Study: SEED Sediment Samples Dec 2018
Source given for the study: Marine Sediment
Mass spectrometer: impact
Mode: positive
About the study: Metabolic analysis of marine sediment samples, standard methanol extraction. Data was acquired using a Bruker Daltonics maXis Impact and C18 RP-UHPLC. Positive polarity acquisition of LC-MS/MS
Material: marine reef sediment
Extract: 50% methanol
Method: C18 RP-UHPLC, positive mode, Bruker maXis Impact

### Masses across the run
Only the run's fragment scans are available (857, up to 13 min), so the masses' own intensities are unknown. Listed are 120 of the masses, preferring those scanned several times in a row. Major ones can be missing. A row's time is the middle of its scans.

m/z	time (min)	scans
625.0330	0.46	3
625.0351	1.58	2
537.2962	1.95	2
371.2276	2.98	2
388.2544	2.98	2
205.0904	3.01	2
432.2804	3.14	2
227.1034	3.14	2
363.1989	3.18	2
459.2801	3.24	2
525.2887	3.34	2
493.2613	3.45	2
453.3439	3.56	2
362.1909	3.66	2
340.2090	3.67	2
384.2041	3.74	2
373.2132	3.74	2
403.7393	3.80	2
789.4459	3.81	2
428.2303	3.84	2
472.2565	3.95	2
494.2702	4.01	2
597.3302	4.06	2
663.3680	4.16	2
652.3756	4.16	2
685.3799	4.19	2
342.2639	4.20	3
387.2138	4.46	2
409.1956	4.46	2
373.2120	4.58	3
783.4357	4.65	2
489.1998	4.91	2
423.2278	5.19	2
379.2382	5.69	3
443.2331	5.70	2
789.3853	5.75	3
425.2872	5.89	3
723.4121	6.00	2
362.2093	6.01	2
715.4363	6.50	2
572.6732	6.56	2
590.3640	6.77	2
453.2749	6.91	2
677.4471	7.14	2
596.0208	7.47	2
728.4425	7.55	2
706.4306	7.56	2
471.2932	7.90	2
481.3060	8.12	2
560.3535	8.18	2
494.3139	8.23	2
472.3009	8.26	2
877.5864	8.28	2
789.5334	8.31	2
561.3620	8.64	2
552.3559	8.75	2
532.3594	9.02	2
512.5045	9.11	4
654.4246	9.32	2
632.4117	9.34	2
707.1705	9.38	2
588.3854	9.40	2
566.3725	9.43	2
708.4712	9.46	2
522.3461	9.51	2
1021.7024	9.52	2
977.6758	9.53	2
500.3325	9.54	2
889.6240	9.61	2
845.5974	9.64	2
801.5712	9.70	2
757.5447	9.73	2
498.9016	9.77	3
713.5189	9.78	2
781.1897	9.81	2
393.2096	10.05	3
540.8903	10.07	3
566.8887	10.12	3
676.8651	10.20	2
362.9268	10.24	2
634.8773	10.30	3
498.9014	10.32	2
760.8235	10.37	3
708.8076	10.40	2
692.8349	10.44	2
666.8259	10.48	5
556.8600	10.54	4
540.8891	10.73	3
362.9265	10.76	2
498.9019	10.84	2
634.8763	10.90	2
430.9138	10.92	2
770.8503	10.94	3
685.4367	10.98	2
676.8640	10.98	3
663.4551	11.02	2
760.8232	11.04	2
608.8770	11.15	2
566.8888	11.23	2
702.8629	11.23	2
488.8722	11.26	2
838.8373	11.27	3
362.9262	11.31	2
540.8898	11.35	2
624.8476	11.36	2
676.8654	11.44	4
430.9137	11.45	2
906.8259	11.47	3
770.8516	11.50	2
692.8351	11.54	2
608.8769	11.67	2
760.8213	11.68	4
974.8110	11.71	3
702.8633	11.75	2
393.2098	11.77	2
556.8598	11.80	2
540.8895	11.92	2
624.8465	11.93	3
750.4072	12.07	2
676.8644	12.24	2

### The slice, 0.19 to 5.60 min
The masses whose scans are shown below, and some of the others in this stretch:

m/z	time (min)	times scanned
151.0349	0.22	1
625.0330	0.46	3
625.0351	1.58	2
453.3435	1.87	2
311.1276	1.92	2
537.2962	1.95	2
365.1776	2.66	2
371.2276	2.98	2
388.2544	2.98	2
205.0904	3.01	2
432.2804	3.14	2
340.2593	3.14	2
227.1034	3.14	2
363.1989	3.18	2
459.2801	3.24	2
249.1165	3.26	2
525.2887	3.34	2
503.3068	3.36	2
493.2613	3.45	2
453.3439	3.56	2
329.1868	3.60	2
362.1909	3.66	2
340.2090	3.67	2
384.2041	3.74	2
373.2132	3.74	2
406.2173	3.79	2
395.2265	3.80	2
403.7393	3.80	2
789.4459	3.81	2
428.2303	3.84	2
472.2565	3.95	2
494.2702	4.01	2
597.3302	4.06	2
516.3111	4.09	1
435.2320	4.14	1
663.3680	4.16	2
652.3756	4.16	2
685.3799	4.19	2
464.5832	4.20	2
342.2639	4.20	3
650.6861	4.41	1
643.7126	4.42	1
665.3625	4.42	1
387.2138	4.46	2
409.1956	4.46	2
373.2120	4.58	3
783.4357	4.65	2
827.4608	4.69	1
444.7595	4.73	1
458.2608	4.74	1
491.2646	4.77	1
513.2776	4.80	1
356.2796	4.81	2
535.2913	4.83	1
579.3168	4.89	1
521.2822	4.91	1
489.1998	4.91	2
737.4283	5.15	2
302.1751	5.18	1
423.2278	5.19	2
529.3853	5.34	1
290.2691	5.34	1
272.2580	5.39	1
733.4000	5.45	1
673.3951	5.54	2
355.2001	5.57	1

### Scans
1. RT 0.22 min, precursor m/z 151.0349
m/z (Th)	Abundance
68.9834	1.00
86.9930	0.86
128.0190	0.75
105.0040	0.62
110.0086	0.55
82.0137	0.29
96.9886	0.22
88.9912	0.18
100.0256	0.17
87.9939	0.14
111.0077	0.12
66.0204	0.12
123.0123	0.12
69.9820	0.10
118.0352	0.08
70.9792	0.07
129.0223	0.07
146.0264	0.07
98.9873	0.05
Reads as magnesium adduct ion (MgC5H7N2O2+). Estimated probability 0.53.

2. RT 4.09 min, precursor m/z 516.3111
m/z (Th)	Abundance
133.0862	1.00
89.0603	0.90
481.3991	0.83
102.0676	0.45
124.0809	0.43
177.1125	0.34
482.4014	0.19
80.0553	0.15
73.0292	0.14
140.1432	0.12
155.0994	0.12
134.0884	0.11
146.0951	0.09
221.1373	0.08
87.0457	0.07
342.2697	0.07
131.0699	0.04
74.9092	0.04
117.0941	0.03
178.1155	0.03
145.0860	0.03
By mass alone: 140.1432 C9H18N+, 133.0862 C6H13O3+. Commonly read as 133.0862 (polyethylene glycol unit), though other structures fit.

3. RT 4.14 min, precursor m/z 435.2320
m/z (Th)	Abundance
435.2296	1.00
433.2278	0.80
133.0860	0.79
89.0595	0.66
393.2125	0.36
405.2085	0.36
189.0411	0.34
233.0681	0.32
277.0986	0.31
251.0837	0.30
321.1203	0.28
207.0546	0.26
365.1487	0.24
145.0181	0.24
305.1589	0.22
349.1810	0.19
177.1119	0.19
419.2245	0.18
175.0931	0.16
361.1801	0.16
By mass alone: 133.0860 C6H13O3+, 89.0595 C4H9O2+. Commonly read as 133.0860 (polyethylene glycol unit), 89.0595 (polyethylene glycol unit), though other structures fit.

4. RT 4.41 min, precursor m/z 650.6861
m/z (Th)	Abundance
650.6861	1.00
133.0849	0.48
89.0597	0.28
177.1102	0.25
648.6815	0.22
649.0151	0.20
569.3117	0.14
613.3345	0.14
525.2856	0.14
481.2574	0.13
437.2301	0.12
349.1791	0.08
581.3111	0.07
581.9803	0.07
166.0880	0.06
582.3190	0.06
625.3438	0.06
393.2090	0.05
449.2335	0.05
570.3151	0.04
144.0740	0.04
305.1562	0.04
By mass alone: 89.0597 C4H9O2+. Commonly read as 89.0597 (polyethylene glycol unit), though other structures fit.

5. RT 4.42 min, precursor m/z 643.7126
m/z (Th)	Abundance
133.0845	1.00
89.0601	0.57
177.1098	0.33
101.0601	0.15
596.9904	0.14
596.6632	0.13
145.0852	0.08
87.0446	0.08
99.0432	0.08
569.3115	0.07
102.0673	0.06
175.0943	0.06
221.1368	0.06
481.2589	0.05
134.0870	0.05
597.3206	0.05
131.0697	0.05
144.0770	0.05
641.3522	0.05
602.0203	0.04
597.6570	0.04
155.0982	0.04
By mass alone: 101.0601 C5H9O2+, 89.0601 C4H9O2+. Commonly read as 89.0601 (polyethylene glycol unit), though other structures fit.

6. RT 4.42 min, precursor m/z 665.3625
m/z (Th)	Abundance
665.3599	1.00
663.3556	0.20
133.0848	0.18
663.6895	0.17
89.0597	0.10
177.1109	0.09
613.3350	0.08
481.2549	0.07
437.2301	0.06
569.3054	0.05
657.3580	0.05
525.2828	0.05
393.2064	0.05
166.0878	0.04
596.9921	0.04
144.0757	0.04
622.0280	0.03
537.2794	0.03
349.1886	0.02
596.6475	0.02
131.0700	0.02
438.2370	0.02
By mass alone: 131.0700 C6H11O3+, 89.0597 C4H9O2+. Commonly read as 89.0597 (polyethylene glycol unit), though other structures fit.

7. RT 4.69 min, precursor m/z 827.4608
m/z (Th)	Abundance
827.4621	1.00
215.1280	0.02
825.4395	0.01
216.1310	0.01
Ion C37H72NaO18+, likely [M+Na]+ of C37H72O18; structure open. This ion alone may not settle the call. Estimated probability 0.80.
Peaks:
827.4621 C37H72NaO18+ (precursor)
215.1280 C11H19O4+

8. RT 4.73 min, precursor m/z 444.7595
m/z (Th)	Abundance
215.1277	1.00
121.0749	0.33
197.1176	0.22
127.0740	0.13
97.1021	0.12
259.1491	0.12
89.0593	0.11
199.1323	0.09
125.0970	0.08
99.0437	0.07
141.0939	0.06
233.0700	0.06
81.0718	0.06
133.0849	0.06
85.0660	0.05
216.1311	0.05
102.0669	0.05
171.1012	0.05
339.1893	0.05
By mass alone: 99.0437 C5H7O2+, 89.0593 C4H9O2+.

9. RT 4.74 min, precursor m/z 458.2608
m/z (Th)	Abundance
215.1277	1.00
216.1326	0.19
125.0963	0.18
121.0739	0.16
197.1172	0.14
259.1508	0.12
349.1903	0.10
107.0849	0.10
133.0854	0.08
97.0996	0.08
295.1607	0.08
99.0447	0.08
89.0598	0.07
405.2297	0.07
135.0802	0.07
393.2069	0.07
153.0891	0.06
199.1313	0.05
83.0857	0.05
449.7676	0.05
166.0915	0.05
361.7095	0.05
By mass alone: 135.0802 C9H11O+, 133.0854 C6H13O3+, 125.0963 C8H13O+, 107.0849 C8H11+, 89.0598 C4H9O2+, 83.0857 C6H11+.

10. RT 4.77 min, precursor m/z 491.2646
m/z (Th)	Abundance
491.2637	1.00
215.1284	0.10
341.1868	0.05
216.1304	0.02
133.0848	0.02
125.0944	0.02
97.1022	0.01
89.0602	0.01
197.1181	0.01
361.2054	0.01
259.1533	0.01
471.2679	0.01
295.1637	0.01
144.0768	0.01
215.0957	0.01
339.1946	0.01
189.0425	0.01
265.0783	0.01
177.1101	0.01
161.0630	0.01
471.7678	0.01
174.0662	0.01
Tentative composition C27H39O8+. This spectrum alone may not be enough to confirm it.

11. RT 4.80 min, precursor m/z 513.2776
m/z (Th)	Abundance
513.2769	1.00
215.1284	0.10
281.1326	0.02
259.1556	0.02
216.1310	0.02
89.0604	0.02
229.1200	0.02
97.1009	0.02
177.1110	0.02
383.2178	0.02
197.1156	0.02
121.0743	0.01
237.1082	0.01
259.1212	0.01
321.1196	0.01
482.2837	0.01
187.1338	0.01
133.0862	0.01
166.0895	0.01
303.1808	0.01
By mass alone: 133.0862 C6H13O3+, 97.1009 C7H13+.

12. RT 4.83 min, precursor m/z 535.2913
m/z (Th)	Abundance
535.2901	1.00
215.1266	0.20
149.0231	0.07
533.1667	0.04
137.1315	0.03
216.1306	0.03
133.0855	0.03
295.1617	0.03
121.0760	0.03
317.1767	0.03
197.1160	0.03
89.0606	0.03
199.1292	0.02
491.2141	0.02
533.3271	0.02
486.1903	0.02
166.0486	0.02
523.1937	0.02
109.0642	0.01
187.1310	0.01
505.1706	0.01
By mass alone: 133.0855 C6H13O3+, 121.0760 C7H9N2+.

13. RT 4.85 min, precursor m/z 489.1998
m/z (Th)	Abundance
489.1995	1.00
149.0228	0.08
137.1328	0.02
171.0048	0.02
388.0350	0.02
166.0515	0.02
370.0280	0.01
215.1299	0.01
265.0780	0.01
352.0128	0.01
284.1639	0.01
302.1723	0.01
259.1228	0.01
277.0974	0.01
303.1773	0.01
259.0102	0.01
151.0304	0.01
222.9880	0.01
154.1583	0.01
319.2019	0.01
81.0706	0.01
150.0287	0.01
Ion C26H30N2NaO6+, likely [M+Na]+ of C26H30N2O6; structure open. This ion alone may not settle the call. Estimated probability 0.87.
Peaks:
489.1995 C26H30N2NaO6+ (precursor)
302.1723 C16H25NNaO3+
284.1639 C18H22NO2+
259.1228 C18H15N2+
215.1299 C14H17NO+•
166.0515 C11H6N2+•
154.1583 C10H20N+
149.0228 C8H5O3+
137.1328 C10H17+
81.0706 C6H9+

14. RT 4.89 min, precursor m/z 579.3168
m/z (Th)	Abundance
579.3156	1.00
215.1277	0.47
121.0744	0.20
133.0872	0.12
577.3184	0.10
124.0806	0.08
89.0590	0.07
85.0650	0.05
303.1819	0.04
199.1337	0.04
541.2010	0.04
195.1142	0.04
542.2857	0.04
By mass alone: 89.0590 C4H9O2+, 85.0650 C5H9O+.

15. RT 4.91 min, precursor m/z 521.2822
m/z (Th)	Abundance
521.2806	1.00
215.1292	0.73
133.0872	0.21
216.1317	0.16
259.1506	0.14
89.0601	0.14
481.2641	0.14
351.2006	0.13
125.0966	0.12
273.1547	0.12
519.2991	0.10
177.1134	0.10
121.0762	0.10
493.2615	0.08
By mass alone: 121.0762 C7H9N2+, 89.0601 C4H9O2+. Commonly read as 89.0601 (polyethylene glycol unit), though other structures fit.

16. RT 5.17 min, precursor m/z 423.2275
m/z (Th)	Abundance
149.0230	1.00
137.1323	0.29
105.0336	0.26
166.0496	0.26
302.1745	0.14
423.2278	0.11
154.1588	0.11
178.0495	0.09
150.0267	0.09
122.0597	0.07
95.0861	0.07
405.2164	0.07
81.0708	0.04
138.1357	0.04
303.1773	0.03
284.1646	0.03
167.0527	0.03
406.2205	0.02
Ion C25H31N2O4+, likely [M+H]+ of C25H30N2O4; structure open. Estimated probability 0.90. Likely class: Benzene and substituted derivatives.
Peaks:
423.2278 C25H31N2O4+ (precursor)
405.2164 C25H29N2O3+
302.1745 C18H24NO3+
178.0495 C9H8NO3+
166.0496 C8H8NO3+
154.1588 C10H20N+
149.0230 C8H5O3+
137.1323 C10H17+
122.0597 C7H8NO+
105.0336 C7H5O+
95.0861 C7H11+

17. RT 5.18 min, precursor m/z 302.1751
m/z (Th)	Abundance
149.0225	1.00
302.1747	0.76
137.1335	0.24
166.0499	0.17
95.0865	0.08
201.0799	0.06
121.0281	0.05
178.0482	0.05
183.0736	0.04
Ion C18H24NO3+, likely [M+H]+ of C18H23NO3; structure open. Estimated probability 0.90.
Candidates for C18H23NO3 [M+H]+, with the chance of each:
CC1(C)CC2CC(C)(CN2C(=O)c2ccc3c(c2)OCO3)C1 (45%)
CC1(C)CC2CC(C)(CN2C(=O)c2cccc3c2OCO3)C1 (11%)
CC1(C)CC2CC(C)(CN2C(=O)c2ccc(C(=O)O)cc2)C1 (5%)
none of these (39%)
Peaks:
302.1747 C18H24NO3+ (precursor)
166.0499 C8H8NO3+
149.0225 C8H5O3+
121.0281 C7H5O2+

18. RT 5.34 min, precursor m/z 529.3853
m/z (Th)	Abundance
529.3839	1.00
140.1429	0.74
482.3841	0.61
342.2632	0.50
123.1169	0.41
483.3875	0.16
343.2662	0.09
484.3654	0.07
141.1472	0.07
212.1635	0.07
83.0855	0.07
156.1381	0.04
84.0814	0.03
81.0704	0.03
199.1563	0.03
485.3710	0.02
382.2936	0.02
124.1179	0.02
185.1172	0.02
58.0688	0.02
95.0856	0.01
Tentative composition C28H53N2O7+. Estimated probability 0.58.
Peaks:
529.3839 C28H53N2O7+ (precursor)
342.2632 C19H36NO4+
212.1635 C12H22NO2+
156.1381 C9H18NO+
140.1429 C9H18N+
123.1169 C9H15+
84.0814 C5H10N+
83.0855 C6H11+

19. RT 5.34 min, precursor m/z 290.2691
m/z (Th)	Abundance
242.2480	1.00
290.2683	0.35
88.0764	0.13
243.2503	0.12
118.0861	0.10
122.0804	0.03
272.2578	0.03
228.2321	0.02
Ion C16H36NO3+, likely [M+H]+ of C16H35NO3; structure open. Estimated probability 0.81. Likely class: Organonitrogen compounds.
Candidates for C16H35NO3 [M+H]+, with the chance of each:
N,N-bis(2-hydroxyethyl)dodecan-1-amine oxide, CCCCCCCCCCCC[N+]([O-])(CCO)CCO (46%)
none of these (54%)
Peaks:
290.2683 C16H36NO3+ (precursor)
242.2480 C15H32NO+
118.0861 C5H12NO2+
88.0764 C4H10NO+

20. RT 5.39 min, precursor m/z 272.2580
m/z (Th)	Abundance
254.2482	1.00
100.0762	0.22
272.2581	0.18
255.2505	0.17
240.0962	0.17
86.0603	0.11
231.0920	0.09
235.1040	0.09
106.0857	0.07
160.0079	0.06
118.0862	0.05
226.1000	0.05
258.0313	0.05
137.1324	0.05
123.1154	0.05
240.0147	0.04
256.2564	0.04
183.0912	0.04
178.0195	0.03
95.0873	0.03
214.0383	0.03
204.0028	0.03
Tentative composition C16H34NO2+. This scan alone may not settle the call. Estimated probability 0.88.
Peaks:
272.2581 C16H34NO2+ (precursor)
254.2482 C16H32NO+
137.1324 C10H17+
118.0862 C5H12NO2+
106.0857 C4H12NO2+
100.0762 C5H10NO+
86.0603 C4H8NO+

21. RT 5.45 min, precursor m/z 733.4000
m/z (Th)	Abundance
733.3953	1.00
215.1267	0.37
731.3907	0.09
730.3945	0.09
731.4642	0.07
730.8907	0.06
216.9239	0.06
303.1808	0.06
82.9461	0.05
Tentative formulas, best first: C36H61O15+, score 0.12.

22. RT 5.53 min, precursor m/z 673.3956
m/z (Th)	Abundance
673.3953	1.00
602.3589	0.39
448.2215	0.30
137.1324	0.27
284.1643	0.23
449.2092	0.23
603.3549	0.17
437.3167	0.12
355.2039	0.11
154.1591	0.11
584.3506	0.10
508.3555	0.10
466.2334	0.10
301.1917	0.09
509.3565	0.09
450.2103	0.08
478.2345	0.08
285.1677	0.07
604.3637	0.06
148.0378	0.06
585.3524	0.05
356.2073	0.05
Tentative composition C39H53N4O6+. Estimated probability 0.64.
Peaks:
673.3953 C39H53N4O6+ (precursor)
602.3589 C36H48N3O5+
466.2334 C26H32N3O5+
448.2215 C26H30N3O4+
437.3167 C28H41N2O2+
301.1917 C18H25N2O2+
284.1643 C18H22NO2+
154.1591 C10H20N+
148.0378 C6H4N4O+•
137.1324 C10H17+

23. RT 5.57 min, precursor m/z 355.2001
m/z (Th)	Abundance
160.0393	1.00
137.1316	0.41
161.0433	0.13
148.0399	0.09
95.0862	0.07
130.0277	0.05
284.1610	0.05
Tentative composition C21H27N2O3+. Estimated probability 0.85. Likely class: Isoindoles and derivatives.
Peaks:
160.0393 C9H6NO2+
148.0399 C8H6NO2+
137.1316 C10H17+
95.0862 C7H11+

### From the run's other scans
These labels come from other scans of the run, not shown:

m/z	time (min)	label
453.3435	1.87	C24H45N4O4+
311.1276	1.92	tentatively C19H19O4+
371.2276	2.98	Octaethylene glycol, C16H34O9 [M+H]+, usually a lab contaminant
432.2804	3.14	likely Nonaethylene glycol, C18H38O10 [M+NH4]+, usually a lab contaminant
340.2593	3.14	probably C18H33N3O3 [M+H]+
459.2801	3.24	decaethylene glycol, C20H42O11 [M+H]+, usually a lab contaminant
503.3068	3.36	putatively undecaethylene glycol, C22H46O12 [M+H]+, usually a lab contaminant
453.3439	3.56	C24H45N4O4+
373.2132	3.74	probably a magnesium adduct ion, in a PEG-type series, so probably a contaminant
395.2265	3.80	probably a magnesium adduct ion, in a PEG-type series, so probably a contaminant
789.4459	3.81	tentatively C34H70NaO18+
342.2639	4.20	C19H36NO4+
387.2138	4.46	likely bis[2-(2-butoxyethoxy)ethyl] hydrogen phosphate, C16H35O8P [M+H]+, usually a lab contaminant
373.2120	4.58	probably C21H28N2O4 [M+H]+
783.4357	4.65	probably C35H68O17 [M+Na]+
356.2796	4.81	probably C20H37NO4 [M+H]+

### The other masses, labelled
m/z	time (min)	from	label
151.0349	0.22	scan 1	probably a magnesium adduct ion
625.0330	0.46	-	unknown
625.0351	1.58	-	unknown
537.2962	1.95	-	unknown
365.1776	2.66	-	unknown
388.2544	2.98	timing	probably [M+NH4]+ of the molecule that gives 371.2276 (Octaethylene glycol), usually a lab contaminant
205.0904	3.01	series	probably a PEG-type polymer or detergent, in a series with steps of C2H4O
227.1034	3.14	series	probably a PEG-type polymer or detergent, in a series with steps of C2H4O
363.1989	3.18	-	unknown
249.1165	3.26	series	probably a PEG-type polymer or detergent, in a series with steps of C2H4O
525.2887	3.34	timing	probably [M+Na]+ of the molecule that gives 503.3068 (putatively undecaethylene glycol), usually a lab contaminant
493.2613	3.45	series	probably a PEG-type polymer or detergent, in a series with steps of C2H4O
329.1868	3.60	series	probably a PEG-type polymer or detergent, in a series with steps of C2H4O
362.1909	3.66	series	probably a PEG-type polymer or detergent, in a series with steps of C2H4O
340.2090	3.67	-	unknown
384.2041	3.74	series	probably a PEG-type polymer or detergent, in a series with steps of C2H4O
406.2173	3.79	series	probably a PEG-type polymer or detergent, in a series with steps of C2H4O
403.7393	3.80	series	probably a PEG-type polymer or detergent, in a series with steps of C2H4O
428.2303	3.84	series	probably a PEG-type polymer or detergent, in a series with steps of C2H4O
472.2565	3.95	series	probably a PEG-type polymer or detergent, in a series with steps of C2H4O
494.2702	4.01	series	probably a PEG-type polymer or detergent, in a series with steps of C2H4O
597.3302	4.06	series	probably a PEG-type polymer or detergent, in a series with steps of C2H4O
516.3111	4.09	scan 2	unknown
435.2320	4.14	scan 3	unknown
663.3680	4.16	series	probably a PEG-type polymer or detergent, in a series with steps of C2H4O
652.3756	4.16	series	probably a PEG-type polymer or detergent, in a series with steps of C2H4O
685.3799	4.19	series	probably a PEG-type polymer or detergent, in a series with steps of C2H4O
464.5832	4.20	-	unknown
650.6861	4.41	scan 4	unknown
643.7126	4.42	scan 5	unknown
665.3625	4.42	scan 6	unknown
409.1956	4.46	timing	probably [M+Na]+ of the molecule that gives 387.2138 (C16H35O8P), usually a lab contaminant
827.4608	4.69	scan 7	probably C37H72O18 [M+Na]+
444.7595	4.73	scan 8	unknown
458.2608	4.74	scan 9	unknown
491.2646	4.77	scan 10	tentatively C27H39O8+, in a PEG-type series, so probably a contaminant
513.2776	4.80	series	probably a PEG-type polymer or detergent, in a series with steps of C2H4O
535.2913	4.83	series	probably a PEG-type polymer or detergent, in a series with steps of C2H4O
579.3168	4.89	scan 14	unknown
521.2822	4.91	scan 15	unknown
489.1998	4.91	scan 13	probably C26H30N2O6 [M+Na]+
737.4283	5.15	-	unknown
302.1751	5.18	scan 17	probably C18H23NO3 [M+H]+
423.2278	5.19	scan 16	probably C25H30N2O4 [M+H]+
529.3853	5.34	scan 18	tentatively C28H53N2O7+
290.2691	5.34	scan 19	probably C16H35NO3 [M+H]+
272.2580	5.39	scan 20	tentatively C16H34NO2+
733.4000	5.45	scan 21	unknown
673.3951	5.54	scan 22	tentatively C39H53N4O6+
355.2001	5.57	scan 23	tentatively C21H27N2O3+

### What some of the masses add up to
- At 2.98 min, 2 masses probably come from one molecule, Octaethylene glycol (C16H34O9), usually a lab contaminant: 371.2276 [M+H]+ and 388.2544 [M+NH4]+.
- At 3.36 min, 2 masses probably come from one molecule, putatively undecaethylene glycol (C22H46O12), usually a lab contaminant: 503.3068 [M+H]+ and 525.2887 [M+Na]+.
- At 4.46 min, 2 masses probably come from one molecule, likely bis[2-(2-butoxyethoxy)ethyl] hydrogen phosphate (C16H35O8P), usually a lab contaminant: 387.2138 [M+H]+ and 409.1956 [M+Na]+.